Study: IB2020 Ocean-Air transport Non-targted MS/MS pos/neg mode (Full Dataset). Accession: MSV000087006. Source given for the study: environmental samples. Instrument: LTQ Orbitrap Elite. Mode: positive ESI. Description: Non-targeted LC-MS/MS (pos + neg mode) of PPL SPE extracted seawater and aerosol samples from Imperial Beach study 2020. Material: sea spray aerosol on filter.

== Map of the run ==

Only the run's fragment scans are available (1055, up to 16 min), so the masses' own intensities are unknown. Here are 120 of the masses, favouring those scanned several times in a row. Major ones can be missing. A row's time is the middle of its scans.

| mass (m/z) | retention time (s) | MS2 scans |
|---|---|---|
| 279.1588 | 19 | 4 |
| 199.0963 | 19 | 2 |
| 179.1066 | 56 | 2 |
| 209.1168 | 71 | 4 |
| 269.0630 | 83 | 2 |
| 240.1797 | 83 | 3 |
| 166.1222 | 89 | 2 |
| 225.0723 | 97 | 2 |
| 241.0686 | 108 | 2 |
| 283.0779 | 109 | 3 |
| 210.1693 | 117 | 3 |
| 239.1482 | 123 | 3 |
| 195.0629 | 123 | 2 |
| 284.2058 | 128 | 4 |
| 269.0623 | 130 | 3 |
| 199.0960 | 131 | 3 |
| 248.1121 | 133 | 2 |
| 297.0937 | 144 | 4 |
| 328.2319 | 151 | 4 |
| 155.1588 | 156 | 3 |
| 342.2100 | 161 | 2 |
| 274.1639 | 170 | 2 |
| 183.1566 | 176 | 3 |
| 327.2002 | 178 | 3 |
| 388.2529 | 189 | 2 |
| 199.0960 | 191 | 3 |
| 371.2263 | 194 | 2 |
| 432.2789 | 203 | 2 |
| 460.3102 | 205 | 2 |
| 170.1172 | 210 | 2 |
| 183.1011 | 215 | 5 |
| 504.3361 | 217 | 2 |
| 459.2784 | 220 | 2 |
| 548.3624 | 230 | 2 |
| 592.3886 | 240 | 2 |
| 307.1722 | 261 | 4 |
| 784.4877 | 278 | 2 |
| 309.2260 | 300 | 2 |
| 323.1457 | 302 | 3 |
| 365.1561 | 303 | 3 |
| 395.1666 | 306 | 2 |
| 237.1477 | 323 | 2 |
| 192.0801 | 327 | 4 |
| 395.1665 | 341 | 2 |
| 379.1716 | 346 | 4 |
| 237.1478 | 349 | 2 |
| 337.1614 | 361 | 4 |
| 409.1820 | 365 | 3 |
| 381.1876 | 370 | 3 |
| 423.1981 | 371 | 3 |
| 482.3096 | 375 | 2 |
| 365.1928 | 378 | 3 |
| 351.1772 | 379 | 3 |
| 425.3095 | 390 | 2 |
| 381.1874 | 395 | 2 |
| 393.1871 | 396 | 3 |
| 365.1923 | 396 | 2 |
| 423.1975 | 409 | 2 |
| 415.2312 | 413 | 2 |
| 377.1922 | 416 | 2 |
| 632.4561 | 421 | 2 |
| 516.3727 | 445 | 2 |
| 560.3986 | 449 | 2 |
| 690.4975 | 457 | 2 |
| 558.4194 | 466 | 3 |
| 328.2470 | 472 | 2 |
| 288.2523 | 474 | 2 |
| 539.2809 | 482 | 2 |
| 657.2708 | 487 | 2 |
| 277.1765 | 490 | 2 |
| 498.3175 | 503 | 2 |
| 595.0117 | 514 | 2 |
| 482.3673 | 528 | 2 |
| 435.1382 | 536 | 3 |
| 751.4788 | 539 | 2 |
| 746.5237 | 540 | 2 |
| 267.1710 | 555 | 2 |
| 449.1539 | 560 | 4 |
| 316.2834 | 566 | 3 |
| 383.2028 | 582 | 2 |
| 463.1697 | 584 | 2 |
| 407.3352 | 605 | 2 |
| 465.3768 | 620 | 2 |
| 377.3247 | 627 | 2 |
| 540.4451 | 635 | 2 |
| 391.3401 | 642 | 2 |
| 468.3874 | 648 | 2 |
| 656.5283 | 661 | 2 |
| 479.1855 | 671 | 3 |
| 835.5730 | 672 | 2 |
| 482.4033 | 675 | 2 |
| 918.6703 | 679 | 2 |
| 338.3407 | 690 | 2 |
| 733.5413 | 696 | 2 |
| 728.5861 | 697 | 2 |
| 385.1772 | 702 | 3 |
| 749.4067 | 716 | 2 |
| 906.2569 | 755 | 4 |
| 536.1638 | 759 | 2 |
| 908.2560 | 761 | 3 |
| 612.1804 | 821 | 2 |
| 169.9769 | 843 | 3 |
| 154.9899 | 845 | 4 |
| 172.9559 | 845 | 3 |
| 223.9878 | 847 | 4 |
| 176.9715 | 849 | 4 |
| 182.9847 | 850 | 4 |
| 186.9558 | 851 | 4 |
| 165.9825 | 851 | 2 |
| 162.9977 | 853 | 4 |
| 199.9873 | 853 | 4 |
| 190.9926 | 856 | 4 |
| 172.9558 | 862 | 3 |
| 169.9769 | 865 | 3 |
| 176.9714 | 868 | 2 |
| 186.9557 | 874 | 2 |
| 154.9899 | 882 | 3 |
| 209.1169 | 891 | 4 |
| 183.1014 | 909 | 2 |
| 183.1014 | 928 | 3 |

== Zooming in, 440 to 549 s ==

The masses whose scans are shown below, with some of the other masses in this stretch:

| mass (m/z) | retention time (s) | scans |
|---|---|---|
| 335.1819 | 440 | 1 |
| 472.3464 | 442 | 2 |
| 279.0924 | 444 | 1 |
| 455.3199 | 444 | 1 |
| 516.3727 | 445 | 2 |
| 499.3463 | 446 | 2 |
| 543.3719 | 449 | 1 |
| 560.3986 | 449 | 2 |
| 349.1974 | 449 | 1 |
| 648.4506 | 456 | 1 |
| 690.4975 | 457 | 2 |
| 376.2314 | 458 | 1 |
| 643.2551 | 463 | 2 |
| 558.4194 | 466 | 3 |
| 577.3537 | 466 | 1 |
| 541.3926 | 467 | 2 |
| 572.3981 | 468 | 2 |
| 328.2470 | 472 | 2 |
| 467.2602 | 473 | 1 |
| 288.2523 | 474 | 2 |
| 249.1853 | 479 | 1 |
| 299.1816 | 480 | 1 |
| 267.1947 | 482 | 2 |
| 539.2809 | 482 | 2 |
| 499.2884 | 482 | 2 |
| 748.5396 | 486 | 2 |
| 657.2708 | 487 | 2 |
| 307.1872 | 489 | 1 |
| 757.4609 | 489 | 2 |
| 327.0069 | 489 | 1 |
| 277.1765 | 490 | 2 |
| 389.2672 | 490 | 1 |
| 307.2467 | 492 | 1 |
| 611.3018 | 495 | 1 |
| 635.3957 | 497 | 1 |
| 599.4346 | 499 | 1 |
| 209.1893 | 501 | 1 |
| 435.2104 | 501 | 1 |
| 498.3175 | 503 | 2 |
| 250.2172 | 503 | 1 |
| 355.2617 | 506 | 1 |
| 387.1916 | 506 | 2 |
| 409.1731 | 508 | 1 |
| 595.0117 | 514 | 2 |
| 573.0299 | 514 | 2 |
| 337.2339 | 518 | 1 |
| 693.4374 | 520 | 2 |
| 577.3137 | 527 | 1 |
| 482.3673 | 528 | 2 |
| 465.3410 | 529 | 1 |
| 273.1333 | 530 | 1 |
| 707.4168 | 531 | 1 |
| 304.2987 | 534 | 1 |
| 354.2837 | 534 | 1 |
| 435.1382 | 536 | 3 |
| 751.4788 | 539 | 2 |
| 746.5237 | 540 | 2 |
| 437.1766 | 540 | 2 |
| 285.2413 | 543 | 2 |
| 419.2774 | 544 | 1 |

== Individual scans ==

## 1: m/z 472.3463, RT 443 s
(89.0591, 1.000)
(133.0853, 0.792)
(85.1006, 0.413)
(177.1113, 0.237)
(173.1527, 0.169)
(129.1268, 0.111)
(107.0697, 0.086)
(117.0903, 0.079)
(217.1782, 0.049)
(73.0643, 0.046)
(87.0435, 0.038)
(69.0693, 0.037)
Tentatively CCCCCCOCCOCCOCCOCCOCCOCCOCCOCCO (C22H46O9, [M+NH4]+).
Possible structures for C22H46O9 [M+NH4]+ (probability): CCCCCCOCCOCCOCCOCCOCCOCCOCCOCCO 0.59; CCC(C)CCOCCOCCOCCOCCOCCOCCOCCOCCO 0.08; not listed 0.33
Peaks: 73.0643 = C4H9O+; 85.1006 = C6H13+; 89.0591 = C4H9O2+; 107.0697 = C4H11O3+; 117.0903 = C6H13O2+; 129.1268 = C8H17O+; 133.0853 = C6H13O3+; 173.1527 = C10H21O2+; 177.1113 = C8H17O4+; 217.1782 = C12H25O3+

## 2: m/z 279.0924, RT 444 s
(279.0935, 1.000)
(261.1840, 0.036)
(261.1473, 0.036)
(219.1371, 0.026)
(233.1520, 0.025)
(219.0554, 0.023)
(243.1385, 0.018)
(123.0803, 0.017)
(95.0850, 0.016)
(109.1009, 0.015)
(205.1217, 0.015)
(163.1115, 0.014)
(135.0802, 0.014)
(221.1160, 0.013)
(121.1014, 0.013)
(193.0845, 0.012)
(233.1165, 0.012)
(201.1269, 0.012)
Ion formula probably C18H16OP+. This spectrum alone may not be enough to confirm it.

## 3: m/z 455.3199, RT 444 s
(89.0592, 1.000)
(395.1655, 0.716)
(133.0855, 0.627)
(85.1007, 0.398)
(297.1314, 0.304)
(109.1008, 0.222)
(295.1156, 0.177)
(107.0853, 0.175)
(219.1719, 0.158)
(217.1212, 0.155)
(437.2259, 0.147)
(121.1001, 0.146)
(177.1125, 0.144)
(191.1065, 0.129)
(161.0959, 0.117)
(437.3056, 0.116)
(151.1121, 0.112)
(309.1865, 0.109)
C22H47O9+; most likely C22H46O9 as [M+H]+. No structure assigned. This scan alone may not settle the call.
Possible structures for C22H46O9 [M+H]+ (probability): CCCCCCOCCOCCOCCOCCOCCOCCOCCOCCO 0.15; CCC(C)CCOCCOCCOCCOCCOCCOCCOCCOCCO 0.03; not listed 0.82
Peaks: 85.1007 = C6H13+; 89.0592 = C4H9O2+; 107.0853 = C8H11+; 109.1008 = C8H13+; 121.1001 = C9H13+; 133.0855 = C6H13O3+; 161.0959 = C11H13O+; 191.1065 = C12H15O2+; 217.1212 = C14H17O2+

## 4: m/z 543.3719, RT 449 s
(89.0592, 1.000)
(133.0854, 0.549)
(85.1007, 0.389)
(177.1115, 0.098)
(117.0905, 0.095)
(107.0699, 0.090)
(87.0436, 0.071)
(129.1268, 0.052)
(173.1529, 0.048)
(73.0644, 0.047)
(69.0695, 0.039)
The ion is C26H55O11+.
Peaks: 73.0644 = C4H9O+; 85.1007 = C6H13+; 87.0436 = C4H7O2+; 89.0592 = C4H9O2+; 107.0699 = C4H11O3+; 117.0905 = C6H13O2+; 129.1268 = C8H17O+; 133.0854 = C6H13O3+; 173.1529 = C10H21O2+; 177.1115 = C8H17O4+

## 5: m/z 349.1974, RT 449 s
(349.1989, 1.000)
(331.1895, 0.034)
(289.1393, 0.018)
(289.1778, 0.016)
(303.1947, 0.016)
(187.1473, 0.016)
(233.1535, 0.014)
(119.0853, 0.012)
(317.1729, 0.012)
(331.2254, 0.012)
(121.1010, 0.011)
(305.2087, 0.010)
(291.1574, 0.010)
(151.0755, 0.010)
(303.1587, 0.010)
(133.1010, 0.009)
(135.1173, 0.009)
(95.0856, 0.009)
Ion formula probably C18H30NaO5+. This scan alone may not settle the call.
Peaks: 95.0856 = C7H11+; 119.0853 = C9H11+; 121.1010 = C9H13+; 133.1010 = C10H13+; 151.0755 = C9H11O2+ (C9H19NaO3 lost); 187.1473 = C14H19+; 233.1535 = C15H21O2+; 289.1393 = C15H22NaO4+ (C3H8O lost); 289.1778 = C18H25O3+; 349.1989 = C18H30NaO5+ (precursor)

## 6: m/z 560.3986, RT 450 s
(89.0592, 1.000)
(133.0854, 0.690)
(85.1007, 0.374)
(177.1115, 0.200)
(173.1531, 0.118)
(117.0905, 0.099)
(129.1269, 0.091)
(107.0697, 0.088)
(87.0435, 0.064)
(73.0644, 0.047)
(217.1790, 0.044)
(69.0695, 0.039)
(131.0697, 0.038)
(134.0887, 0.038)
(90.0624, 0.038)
Tentatively CCCCCCOCCOCCOCCOCCOCCOCCOCCOCCOCCOCCO (C26H54O11, [M+NH4]+).
Possible structures for C26H54O11 [M+NH4]+ (probability): CCCCCCOCCOCCOCCOCCOCCOCCOCCOCCOCCOCCO 0.52; CCC(C)CCOCCOCCOCCOCCOCCOCCOCCOCCOCCOCCO (in silico) 0.03; not listed 0.45
Peaks: 73.0644 = C4H9O+; 85.1007 = C6H13+; 87.0435 = C4H7O2+; 89.0592 = C4H9O2+; 107.0697 = C4H11O3+; 117.0905 = C6H13O2+; 129.1269 = C8H17O+; 133.0854 = C6H13O3+; 173.1531 = C10H21O2+; 177.1115 = C8H17O4+; 217.1790 = C12H25O3+

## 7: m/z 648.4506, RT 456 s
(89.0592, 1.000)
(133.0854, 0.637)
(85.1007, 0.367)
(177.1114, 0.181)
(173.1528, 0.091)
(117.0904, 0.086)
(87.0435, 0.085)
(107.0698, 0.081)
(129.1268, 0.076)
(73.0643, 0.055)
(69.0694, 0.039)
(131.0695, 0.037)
Tentatively CCCCCCOCCOCCOCCOCCOCCOCCOCCOCCOCCOCCOCCOCCO (C30H62O13, [M+NH4]+). Likely class: Organooxygen compounds.
Possible structures for C30H62O13 [M+NH4]+ (probability): CCCCCCOCCOCCOCCOCCOCCOCCOCCOCCOCCOCCOCCOCCO 0.53; CCC(C)CCOCCOCCOCCOCCOCCOCCOCCOCCOCCOCCOCCOCCO (in silico) 0.03; not listed 0.44
Peaks: 73.0643 = C4H9O+; 85.1007 = C6H13+; 87.0435 = C4H7O2+; 89.0592 = C4H9O2+; 107.0698 = C4H11O3+; 117.0904 = C6H13O2+; 129.1268 = C8H17O+; 133.0854 = C6H13O3+; 173.1528 = C10H21O2+; 177.1114 = C8H17O4+

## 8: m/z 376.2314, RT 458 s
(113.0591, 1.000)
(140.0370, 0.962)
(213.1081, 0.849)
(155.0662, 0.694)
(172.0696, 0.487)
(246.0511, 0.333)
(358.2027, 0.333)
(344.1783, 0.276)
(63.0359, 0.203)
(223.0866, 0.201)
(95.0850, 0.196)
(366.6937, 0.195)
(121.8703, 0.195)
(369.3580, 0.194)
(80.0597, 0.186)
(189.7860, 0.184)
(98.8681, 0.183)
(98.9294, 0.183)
Ion formula probably C18H34NO7+. This ion alone may not settle the call.

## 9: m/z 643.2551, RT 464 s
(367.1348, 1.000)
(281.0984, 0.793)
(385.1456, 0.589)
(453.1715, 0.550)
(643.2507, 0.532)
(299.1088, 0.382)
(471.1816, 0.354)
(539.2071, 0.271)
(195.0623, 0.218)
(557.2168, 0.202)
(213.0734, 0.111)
Likely CC(O)CC(=O)OC(C)CC(=O)OC(C)CC(=O)OC(C)CC(=O)OC(C)CC(=O)OC(C)CC(=O)OC(C)CC(=O)O (C28H44O15, [M+Na]+). Likely class: Carboxylic acids and derivatives.
Possible structures for C28H44O15 [M+Na]+ (probability): CC(O)CC(=O)OC(C)CC(=O)OC(C)CC(=O)OC(C)CC(=O)OC(C)CC(=O)OC(C)CC(=O)OC(C)CC(=O)O 0.79; not listed 0.21
Peaks: 195.0623 = C8H12NaO4+; 213.0734 = C8H14NaO5+; 281.0984 = C12H18NaO6+; 299.1088 = C12H20NaO7+; 367.1348 = C16H24NaO8+; 385.1456 = C16H26NaO9+; 453.1715 = C20H30NaO10+ (C8H14O5 lost); 471.1816 = C20H32NaO11+ (C8H12O4 lost); 539.2071 = C24H36NaO12+ (C4H8O3 lost); 557.2168 = C24H38NaO13+ (C4H6O2 lost); 643.2507 = C28H44NaO15+ (precursor)

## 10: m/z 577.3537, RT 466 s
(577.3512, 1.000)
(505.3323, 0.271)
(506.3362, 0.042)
C27H54NaO11+; most likely C27H54O11 as [M+Na]+. No structure assigned.
Possible structures for C27H54O11 [M+Na]+ (probability): CC(O)COC(C)COC(C)COC(C)COC(C)COC(C)COC(C)COC(C)COCCC(=O)O 0.29; CCCCCCCCOCCOCCOCCOCCOCCOCCOCCOCCOCCC(=O)O 0.27; not listed 0.44
Peaks: 505.3323 = C24H50NaO9+ (C3H4O2 lost); 577.3512 = C27H54NaO11+ (precursor)

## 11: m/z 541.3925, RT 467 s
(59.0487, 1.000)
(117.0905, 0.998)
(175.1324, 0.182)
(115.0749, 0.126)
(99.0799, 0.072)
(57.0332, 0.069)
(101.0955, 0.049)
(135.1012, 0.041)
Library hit: PPG (9); C27H56O10; [M+H]+; CC(O)COC(C)COC(C)COC(C)COC(C)COC(C)COC(C)COC(C)COC(C)CO.
Peaks: 57.0332 = C3H5O+; 59.0487 = C3H7O+; 99.0799 = C6H11O+; 101.0955 = C6H13O+; 115.0749 = C6H11O2+; 117.0905 = C6H13O2+; 175.1324 = C9H19O3+

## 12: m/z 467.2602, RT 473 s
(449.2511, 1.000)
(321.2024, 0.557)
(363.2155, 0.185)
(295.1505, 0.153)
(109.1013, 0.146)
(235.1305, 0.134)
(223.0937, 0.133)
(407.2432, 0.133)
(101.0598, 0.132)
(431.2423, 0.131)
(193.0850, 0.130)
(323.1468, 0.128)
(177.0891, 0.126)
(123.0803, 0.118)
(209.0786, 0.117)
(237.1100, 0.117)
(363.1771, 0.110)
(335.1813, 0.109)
Neutral losses: C6H10O4 to 321.2024. Low-mass fragments fit 123.0803 C8H11O+.

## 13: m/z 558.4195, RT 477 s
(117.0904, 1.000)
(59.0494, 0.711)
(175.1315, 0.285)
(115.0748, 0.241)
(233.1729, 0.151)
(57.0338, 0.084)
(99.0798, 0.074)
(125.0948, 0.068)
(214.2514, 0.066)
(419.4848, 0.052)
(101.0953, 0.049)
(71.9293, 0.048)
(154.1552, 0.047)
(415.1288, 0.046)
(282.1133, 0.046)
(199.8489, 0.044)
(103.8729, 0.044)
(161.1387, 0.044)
Comes out with scan 11, and together they fit one molecule, C27H56O10, as [M+H]+ there and [M+NH4]+ here. Likely PPG (9), CC(O)COC(C)COC(C)COC(C)COC(C)COC(C)COC(C)COC(C)COC(C)CO (C27H56O10, [M+NH4]+).
Possible structures for C27H56O10 [M+NH4]+ (probability): PPG (9), CC(O)COC(C)COC(C)COC(C)COC(C)COC(C)COC(C)COC(C)COC(C)CO 0.90; not listed 0.10
Peaks: 57.0338 = C3H5O+; 59.0494 = C3H7O+; 99.0798 = C6H11O+; 101.0953 = C6H13O+; 115.0748 = C6H11O2+; 117.0904 = C6H13O2+; 125.0948 = C8H13O+; 175.1315 = C9H19O3+; 214.2514 = C14H32N+; 233.1729 = C12H25O4+

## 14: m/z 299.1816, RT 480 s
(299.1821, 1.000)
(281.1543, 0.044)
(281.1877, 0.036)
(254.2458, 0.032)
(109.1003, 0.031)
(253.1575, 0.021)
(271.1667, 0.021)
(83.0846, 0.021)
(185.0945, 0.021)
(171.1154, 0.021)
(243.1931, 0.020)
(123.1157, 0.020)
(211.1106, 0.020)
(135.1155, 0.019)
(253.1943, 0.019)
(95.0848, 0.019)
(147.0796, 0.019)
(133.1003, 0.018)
Low-mass fragments fit 133.1003 C10H13+, 109.1003 C8H13+, 95.0848 C7H11+.

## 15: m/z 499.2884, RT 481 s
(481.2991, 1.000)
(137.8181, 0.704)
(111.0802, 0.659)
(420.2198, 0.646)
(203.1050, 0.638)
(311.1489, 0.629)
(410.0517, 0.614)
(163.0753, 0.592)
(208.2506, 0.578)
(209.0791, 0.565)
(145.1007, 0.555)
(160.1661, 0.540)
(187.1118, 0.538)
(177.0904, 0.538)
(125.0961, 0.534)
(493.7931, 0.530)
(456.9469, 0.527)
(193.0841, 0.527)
Ion formula probably C26H43O9+. This scan alone may not settle the call.

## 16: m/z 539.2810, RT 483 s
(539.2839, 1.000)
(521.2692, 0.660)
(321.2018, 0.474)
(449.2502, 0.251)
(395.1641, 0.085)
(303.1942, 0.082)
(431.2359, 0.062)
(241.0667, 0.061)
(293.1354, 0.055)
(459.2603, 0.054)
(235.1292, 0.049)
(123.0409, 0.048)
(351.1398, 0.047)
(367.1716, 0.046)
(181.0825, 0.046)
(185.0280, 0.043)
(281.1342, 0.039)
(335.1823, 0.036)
Neutral losses: H2O to 521.2692.

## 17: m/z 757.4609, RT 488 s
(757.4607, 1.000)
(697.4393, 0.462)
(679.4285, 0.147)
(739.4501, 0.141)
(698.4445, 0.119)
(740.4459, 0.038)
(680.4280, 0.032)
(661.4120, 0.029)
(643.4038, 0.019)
Ion formula probably C42H65N2O10+. This scan alone may not settle the call.
Peaks: 679.4285 = C40H59N2O7+ (C2H6O3 lost); 697.4393 = C40H61N2O8+ (C2H4O2 lost); 739.4501 = C42H63N2O9+ (H2O lost); 757.4607 = C42H65N2O10+ (precursor)

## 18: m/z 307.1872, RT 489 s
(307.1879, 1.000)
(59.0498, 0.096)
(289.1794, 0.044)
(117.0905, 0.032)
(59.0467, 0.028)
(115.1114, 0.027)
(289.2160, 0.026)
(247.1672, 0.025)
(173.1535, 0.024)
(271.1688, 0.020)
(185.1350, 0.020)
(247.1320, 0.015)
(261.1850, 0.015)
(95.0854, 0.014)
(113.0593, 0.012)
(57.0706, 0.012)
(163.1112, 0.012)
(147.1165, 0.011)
C16H28NaO4+; most likely C16H28O4 as [M+Na]+. No structure assigned. This scan alone may not settle the call.
Peaks: 57.0706 = C4H9+; 59.0498 = C3H7O+; 95.0854 = C7H11+; 113.0593 = C6H9O2+ (C10H19NaO2 lost); 115.1114 = C7H15O+ (C9H13NaO3 lost); 117.0905 = C6H13O2+ (C10H15NaO2 lost); 147.1165 = C11H15+; 163.1112 = C11H15O+; 173.1535 = C10H21O2+ (C6H7NaO2 lost); 247.1672 = C16H23O2+; 307.1879 = C16H28NaO4+ (precursor)

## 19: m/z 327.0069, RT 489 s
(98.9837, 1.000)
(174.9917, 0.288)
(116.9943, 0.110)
Ion formula probably C9H19Cl3O4P+.

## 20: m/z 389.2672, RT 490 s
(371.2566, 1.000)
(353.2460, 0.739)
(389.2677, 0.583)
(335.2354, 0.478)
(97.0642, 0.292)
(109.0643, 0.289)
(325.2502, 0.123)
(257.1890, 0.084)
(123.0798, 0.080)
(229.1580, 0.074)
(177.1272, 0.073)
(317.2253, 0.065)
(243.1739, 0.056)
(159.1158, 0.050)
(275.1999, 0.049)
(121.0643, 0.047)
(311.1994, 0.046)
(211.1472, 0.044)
Tentatively 12beta-Hydroxy-3-oxochol-4-en-24-oic Acid, CC(CCC(=O)O)C1CCC2C3CCC4=CC(=O)CCC4(C)C3CC(O)C12C or a related isomer (C24H36O4, [M+H]+).
Possible structures for C24H36O4 [M+H]+ (probability): 12beta-Hydroxy-3-oxochol-4-en-24-oic Acid, CC(CCC(=O)O)C1CCC2C3CCC4=CC(=O)CCC4(C)C3CC(O)C12C 0.34; 6beta-Hydroxy-3-oxochol-4-en-24-oic Acid, CC(CCC(=O)O)C1CCC2C3CC(O)C4=CC(=O)CCC4(C)C3CCC12C 0.05; not listed 0.61
Peaks: 97.0642 = C6H9O+; 109.0643 = C7H9O+; 121.0643 = C8H9O+; 123.0798 = C8H11O+; 159.1158 = C12H15+; 177.1272 = C12H17O+; 211.1472 = C16H19+ (C8H18O4 lost); 229.1580 = C16H21O+ (C8H16O3 lost); 243.1739 = C17H23O+ (C7H14O3 lost); 257.1890 = C18H25O+ (C6H12O3 lost); 275.1999 = C18H27O2+ (C6H10O2 lost); 311.1994 = C21H27O2+; 317.2253 = C24H29+; 335.2354 = C24H31O+ (3 H2O lost); 353.2460 = C24H33O2+ (2 H2O lost); 371.2566 = C24H35O3+ (H2O lost); 389.2677 = C24H37O4+ (precursor)

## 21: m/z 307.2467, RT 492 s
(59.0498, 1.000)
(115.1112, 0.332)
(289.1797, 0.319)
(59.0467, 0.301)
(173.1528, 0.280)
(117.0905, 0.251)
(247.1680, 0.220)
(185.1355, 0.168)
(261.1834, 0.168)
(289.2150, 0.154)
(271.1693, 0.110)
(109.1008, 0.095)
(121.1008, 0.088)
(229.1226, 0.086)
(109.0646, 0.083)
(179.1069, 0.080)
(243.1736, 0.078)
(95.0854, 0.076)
C16H35O5+; most likely C16H34O5 as [M+H]+. No structure assigned. This scan alone may not settle the call.
Peaks: 59.0498 = C3H7O+; 95.0854 = C7H11+; 109.0646 = C7H9O+; 109.1008 = C8H13+; 115.1112 = C7H15O+ (C9H20O4 lost); 117.0905 = C6H13O2+ (C10H22O3 lost); 121.1008 = C9H13+; 173.1528 = C10H21O2+ (C6H14O3 lost)

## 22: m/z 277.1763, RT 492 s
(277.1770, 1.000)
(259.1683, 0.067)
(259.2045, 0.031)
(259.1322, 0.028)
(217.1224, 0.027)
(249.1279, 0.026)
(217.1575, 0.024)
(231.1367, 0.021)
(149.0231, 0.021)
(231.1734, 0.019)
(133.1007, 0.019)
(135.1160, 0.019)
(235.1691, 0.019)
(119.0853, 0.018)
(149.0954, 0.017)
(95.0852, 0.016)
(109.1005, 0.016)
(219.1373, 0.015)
The ion is C15H26NaO3+. This ion alone may not settle the call.
Peaks: 95.0852 = C7H11+ (C8H15NaO3 lost); 109.1005 = C8H13+ (C7H13NaO3 lost); 119.0853 = C9H11+; 133.1007 = C10H13+; 135.1160 = C10H15+ (C5H11NaO3 lost); 149.0954 = C10H13O+; 217.1575 = C15H21O+; 235.1691 = C15H23O2+; 277.1770 = C15H26NaO3+ (precursor)

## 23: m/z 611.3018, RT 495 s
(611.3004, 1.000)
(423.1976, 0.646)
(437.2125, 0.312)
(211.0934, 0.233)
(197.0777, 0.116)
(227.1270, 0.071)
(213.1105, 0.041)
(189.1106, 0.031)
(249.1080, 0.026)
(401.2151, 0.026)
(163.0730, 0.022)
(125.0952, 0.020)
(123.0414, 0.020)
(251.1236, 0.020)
Ion formula probably C29H48NaO12+.
Peaks: 189.1106 = C9H17O4+; 197.0777 = C8H14NaO4+; 211.0934 = C9H16NaO4+; 213.1105 = C11H17O4+; 227.1270 = C12H19O4+; 249.1080 = C12H18NaO4+; 423.1976 = C20H32NaO8+ (C9H16O4 lost); 437.2125 = C21H34NaO8+ (C8H14O4 lost); 611.3004 = C29H48NaO12+ (precursor)

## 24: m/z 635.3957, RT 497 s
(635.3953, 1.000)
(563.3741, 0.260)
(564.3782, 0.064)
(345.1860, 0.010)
C30H60NaO12+; most likely C30H60O12 as [M+Na]+. No structure assigned. This ion alone may not settle the call.
Peaks: 563.3741 = C27H56NaO10+ (C3H4O2 lost); 635.3953 = C30H60NaO12+ (precursor)

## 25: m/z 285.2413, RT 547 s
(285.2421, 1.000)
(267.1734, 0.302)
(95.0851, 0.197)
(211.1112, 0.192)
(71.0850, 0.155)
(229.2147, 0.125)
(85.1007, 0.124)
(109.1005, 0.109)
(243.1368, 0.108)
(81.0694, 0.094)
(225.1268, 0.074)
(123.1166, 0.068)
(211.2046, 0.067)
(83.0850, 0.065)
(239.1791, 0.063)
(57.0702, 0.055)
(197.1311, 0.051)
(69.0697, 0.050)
The ion is C17H33O3+.
Peaks: 57.0702 = C4H9+; 69.0697 = C5H9+; 71.0850 = C5H11+; 81.0694 = C6H9+; 83.0850 = C6H11+; 85.1007 = C6H13+; 95.0851 = C7H11+ (C10H22O3 lost); 109.1005 = C8H13+ (C9H20O3 lost); 123.1166 = C9H15+ (C8H18O3 lost); 211.2046 = C14H27O+ (C3H6O2 lost); 229.2147 = C14H29O2+ (C3H4O lost); 285.2421 = C17H33O3+ (precursor)

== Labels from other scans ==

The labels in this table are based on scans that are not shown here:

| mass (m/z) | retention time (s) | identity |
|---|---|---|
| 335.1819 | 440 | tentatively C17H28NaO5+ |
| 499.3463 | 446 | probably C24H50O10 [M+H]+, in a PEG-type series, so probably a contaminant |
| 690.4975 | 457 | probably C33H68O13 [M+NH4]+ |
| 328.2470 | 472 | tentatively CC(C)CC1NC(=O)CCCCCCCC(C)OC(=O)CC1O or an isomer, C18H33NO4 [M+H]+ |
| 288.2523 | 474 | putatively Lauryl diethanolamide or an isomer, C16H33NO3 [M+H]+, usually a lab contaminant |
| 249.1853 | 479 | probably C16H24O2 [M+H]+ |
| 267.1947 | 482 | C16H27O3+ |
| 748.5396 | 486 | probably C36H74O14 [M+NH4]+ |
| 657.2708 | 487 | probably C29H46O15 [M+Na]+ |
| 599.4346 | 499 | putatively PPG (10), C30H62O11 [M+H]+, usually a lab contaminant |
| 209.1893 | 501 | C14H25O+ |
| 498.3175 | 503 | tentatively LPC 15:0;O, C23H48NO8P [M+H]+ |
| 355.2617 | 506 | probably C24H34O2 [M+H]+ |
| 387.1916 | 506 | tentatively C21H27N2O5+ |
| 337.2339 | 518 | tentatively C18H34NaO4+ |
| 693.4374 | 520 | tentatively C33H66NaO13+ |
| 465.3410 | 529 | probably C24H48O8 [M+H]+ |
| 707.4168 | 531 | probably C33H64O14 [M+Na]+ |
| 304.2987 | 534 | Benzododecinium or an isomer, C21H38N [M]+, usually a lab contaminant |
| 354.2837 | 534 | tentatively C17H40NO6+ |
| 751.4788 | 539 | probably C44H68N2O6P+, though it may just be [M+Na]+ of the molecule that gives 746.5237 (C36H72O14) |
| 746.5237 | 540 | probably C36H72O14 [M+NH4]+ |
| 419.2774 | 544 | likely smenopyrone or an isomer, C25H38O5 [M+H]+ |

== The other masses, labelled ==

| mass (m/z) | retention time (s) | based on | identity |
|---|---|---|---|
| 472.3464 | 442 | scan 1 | tentatively CCCCCCOCCOCCOCCOCCOCCOCCOCCOCCO, C22H46O9 [M+NH4]+, usually a lab contaminant |
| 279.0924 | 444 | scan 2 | tentatively C18H16OP+ |
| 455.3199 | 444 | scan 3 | probably C22H46O9 [M+H]+, in a PEG-type series, so probably a contaminant |
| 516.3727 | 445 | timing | probably [M+NH4]+ of the molecule that gives 499.3463 (C24H50O10), in a PEG-type series, so probably a contaminant |
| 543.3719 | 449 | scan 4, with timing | probably [M+H]+ of the molecule that gives 560.3986 (tentatively CCCCCCOCCOCCOCCOCCOCCOCCOCCOCCOCCOCCO), usually a lab contaminant |
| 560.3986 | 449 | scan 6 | tentatively CCCCCCOCCOCCOCCOCCOCCOCCOCCOCCOCCOCCO, C26H54O11 [M+NH4]+, usually a lab contaminant |
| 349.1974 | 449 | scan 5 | tentatively C18H30NaO5+ |
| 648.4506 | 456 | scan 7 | tentatively CCCCCCOCCOCCOCCOCCOCCOCCOCCOCCOCCOCCOCCOCCO, C30H62O13 [M+NH4]+, usually a lab contaminant |
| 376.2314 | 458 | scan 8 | tentatively C18H34NO7+ |
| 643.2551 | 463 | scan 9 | likely CC(O)CC(=O)OC(C)CC(=O)OC(C)CC(=O)OC(C)CC(=O)OC(C)CC(=O)OC(C)CC(=O)OC(C)CC(=O)O, C28H44O15 [M+Na]+, usually a lab contaminant |
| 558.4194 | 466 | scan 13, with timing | probably [M+NH4]+ of the molecule that gives 541.3926 (putatively PPG (9)), usually a lab contaminant |
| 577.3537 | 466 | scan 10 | probably C27H54O11 [M+Na]+ |
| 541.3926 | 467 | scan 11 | putatively PPG (9), C27H56O10 [M+H]+, usually a lab contaminant |
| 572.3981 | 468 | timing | probably [M+NH4]+ of the molecule that gives 577.3537 (C27H54O11) |
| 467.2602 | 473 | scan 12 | unknown |
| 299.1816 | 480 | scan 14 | unknown |
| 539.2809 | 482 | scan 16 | unknown |
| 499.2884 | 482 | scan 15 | tentatively C26H43O9+ |
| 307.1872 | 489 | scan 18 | probably C16H28O4 [M+Na]+ |
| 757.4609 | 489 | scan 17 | tentatively C42H65N2O10+ |
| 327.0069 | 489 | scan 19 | tentatively C9H19Cl3O4P+ |
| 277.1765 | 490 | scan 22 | probably C15H26NaO3+ |
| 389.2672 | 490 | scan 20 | tentatively 12beta-Hydroxy-3-oxochol-4-en-24-oic Acid or an isomer, C24H36O4 [M+H]+ |
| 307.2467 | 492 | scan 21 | probably C16H34O5 [M+H]+ |
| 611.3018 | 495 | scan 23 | tentatively C29H48NaO12+ |
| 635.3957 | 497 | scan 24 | probably C30H60O12 [M+Na]+ |
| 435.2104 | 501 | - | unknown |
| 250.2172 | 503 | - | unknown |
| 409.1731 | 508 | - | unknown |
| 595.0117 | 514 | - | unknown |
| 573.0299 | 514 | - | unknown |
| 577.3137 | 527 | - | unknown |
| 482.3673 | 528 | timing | probably [M+NH4]+ of the molecule that gives 465.3410 (C24H48O8) |
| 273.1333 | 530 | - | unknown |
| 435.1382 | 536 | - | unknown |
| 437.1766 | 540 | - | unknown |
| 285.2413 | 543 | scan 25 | C17H33O3+ |

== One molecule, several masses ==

- At 446 s, 2 masses probably come from one molecule, C24H50O10, in a PEG-type series, so probably a contaminant: 499.3463 [M+H]+ and 516.3727 [M+NH4]+.
- At 449 s, 2 masses probably come from one molecule, tentatively CCCCCCOCCOCCOCCOCCOCCOCCOCCOCCOCCOCCO (C26H54O11), usually a lab contaminant: 560.3986 [M+NH4]+ and 543.3719 [M+H]+.
- At 466 s, 2 masses probably come from one molecule, C27H54O11: 577.3537 [M+Na]+ and 572.3981 [M+NH4]+.
- At 467 s, 2 masses probably come from one molecule, putatively PPG (9) (C27H56O10), usually a lab contaminant: 541.3926 [M+H]+ and 558.4194 [M+NH4]+.
- At 529 s, 2 masses probably come from one molecule, C24H48O8: 465.3410 [M+H]+ and 482.3673 [M+NH4]+.